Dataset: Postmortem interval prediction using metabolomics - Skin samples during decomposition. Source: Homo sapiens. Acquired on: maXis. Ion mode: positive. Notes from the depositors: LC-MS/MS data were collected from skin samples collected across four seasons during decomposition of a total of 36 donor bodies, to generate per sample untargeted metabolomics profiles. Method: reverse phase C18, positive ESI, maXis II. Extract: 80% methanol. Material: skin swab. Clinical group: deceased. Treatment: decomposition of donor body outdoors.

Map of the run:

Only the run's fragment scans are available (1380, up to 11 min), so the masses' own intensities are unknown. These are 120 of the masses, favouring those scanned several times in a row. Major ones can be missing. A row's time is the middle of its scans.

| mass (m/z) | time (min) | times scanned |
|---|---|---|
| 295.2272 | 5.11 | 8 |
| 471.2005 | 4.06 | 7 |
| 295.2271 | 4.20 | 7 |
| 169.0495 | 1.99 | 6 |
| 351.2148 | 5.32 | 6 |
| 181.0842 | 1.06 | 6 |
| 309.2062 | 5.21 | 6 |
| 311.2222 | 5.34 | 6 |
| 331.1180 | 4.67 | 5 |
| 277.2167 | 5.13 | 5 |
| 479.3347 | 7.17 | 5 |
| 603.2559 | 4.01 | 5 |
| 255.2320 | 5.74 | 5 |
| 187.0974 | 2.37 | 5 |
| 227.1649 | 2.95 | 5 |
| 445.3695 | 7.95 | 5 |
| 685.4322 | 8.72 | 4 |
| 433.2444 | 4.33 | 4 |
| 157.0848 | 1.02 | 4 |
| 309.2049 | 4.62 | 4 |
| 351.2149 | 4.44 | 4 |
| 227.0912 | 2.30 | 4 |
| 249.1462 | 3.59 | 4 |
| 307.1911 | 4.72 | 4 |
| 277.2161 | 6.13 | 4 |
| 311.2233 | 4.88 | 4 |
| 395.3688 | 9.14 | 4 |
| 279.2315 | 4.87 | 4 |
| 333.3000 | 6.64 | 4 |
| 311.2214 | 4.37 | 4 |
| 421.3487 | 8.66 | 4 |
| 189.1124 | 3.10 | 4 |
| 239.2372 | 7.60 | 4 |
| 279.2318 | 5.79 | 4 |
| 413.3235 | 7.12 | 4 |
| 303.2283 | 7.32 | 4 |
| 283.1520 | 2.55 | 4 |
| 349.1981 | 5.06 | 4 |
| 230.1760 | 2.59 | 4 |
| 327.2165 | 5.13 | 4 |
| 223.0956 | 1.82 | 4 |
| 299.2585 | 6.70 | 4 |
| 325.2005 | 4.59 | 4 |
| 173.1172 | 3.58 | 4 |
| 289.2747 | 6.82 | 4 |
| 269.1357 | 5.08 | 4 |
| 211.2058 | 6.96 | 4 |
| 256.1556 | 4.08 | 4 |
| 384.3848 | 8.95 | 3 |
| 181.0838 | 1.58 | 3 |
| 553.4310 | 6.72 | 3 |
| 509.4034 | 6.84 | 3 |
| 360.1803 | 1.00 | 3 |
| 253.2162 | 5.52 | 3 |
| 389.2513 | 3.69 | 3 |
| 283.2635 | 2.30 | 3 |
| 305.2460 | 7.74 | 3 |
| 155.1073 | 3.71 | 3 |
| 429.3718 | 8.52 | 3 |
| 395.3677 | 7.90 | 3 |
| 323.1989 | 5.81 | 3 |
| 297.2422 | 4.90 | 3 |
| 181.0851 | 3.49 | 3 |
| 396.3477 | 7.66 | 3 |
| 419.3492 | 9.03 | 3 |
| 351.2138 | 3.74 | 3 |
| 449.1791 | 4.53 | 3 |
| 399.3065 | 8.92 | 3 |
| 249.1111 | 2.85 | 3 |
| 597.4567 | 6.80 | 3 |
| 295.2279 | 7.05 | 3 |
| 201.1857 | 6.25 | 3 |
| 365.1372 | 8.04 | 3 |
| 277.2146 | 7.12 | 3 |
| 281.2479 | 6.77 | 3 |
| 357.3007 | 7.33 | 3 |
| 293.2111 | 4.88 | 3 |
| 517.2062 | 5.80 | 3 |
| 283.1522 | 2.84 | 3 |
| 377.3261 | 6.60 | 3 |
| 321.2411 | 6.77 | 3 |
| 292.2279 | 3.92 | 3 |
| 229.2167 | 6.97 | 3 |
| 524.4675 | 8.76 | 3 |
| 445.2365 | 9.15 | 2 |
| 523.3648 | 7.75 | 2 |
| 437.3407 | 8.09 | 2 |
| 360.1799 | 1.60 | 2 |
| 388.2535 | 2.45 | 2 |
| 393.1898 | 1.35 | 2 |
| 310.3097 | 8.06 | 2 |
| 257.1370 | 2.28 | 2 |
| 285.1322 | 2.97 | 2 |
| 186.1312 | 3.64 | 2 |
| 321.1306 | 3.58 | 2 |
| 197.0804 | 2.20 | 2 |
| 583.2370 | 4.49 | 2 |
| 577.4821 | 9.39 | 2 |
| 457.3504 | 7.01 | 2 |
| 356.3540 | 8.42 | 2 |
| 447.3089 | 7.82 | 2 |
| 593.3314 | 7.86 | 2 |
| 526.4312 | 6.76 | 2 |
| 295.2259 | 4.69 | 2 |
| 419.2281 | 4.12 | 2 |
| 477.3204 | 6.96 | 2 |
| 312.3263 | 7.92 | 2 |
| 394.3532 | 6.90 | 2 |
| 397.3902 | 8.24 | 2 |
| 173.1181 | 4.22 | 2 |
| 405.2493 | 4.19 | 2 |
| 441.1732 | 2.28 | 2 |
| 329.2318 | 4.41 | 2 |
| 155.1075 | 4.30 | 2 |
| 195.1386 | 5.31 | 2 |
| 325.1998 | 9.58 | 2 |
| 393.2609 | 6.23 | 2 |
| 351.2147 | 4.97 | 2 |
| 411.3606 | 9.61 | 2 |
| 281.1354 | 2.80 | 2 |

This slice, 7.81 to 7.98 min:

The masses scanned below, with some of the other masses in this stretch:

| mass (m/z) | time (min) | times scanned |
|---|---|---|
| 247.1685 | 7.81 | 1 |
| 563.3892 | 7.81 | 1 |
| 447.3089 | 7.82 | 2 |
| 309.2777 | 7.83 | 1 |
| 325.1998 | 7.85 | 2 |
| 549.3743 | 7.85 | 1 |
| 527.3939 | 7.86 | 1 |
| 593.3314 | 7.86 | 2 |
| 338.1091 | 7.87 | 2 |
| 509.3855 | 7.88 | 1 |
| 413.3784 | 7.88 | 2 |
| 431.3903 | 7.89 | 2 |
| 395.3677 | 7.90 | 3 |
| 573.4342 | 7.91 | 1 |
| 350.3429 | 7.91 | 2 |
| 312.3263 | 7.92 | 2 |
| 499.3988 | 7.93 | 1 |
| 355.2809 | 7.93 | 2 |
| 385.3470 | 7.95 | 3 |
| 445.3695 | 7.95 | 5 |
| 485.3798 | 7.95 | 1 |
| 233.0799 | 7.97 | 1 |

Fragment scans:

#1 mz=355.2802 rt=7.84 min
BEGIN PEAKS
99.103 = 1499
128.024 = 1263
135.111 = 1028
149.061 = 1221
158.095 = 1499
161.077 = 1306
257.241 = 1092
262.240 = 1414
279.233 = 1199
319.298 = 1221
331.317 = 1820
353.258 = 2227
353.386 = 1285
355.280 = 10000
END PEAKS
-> Ion formula probably C21H39O4+. A better scan would help confirm this.

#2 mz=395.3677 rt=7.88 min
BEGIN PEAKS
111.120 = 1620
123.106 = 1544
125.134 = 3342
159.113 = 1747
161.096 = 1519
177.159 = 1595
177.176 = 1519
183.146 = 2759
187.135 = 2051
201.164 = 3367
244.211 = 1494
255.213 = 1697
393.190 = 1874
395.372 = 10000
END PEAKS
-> Ion formula probably C29H47+. A better scan would help confirm this. Much of the strong signal is not assigned to this ion.

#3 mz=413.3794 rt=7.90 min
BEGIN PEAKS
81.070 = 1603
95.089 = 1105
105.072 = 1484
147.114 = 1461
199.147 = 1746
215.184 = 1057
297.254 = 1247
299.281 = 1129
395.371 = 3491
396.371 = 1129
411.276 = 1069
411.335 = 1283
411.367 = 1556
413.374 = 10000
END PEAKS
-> Ion formula C29H49O+; adduct and structure open. A better scan would help confirm this.

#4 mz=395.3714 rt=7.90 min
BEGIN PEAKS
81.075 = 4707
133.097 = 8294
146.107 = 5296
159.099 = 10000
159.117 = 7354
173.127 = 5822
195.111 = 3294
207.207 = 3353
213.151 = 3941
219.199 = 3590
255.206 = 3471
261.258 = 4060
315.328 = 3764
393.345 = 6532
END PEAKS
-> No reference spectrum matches. Formula: undetermined. Small ions: 159.117 C12H15+.

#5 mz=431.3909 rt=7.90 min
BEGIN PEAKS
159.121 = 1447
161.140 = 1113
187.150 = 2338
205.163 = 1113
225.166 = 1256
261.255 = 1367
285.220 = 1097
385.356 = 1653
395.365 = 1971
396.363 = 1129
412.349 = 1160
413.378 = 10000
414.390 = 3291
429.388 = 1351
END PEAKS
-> Ion formula probably C29H51O2+. A better scan would help confirm this. (p = 0.90).
Peaks:
413.378 = C29H49O+ (H2O lost)
395.365 = C29H47+ (2 H2O lost)
261.255 = C19H33+
225.166 = C17H21+
187.150 = C14H19+

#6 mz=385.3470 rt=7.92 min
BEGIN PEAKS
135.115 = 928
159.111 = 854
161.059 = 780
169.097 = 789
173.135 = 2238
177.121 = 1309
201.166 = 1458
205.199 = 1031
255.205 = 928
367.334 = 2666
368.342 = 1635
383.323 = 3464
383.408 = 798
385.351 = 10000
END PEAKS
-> Ion formula probably C27H45O+. A better scan would help confirm this.

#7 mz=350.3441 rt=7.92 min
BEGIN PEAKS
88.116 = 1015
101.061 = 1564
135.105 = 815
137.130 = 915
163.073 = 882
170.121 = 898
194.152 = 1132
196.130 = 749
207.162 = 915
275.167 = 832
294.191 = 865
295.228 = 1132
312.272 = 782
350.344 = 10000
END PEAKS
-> Ion formula probably C23H44NO+. A better scan would help confirm this.

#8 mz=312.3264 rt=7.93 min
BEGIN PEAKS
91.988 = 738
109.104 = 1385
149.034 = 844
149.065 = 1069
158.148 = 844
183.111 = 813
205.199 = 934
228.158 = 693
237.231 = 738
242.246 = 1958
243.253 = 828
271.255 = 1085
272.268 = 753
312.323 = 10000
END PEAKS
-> Ion formula probably C20H42NO+. A better scan would help confirm this.

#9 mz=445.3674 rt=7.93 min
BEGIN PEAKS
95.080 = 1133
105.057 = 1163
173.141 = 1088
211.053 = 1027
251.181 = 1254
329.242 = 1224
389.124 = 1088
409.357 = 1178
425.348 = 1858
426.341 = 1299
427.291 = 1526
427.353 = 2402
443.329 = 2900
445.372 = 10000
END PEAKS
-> Ion formula probably C29H49O3+. A better scan would help confirm this.

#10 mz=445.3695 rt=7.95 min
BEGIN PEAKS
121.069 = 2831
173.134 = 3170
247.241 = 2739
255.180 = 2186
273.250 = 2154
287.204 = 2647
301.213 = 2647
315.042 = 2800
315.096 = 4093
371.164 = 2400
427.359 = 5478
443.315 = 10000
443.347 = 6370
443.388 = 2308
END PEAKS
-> Ion formula probably C29H49O3+. A better scan would help confirm this. Much of the strong signal is not assigned to this ion.

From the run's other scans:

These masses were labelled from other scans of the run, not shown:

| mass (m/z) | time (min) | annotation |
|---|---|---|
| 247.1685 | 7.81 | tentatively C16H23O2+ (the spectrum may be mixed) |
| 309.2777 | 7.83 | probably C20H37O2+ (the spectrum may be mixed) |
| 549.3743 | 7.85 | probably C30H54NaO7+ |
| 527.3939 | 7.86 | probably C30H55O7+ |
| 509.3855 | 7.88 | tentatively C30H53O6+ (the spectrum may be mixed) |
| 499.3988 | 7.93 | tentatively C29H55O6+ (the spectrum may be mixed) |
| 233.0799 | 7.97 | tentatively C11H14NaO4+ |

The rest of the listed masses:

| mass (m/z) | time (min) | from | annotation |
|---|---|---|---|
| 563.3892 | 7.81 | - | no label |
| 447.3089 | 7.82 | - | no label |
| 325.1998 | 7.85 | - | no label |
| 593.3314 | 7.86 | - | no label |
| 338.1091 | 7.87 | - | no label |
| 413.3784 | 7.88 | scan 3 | probably C29H49O+ |
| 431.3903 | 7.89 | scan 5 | tentatively C29H51O2+ |
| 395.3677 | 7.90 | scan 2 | tentatively C29H47+ (the spectrum may be mixed) |
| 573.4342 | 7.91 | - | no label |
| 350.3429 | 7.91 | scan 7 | tentatively C23H44NO+ |
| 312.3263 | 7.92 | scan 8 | tentatively C20H42NO+ |
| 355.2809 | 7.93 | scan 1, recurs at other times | tentatively C21H39O4+ (perhaps background, or a peak's tail) |
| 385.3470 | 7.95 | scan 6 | tentatively C27H45O+ |
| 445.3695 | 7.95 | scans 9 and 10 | tentatively C29H49O3+ |
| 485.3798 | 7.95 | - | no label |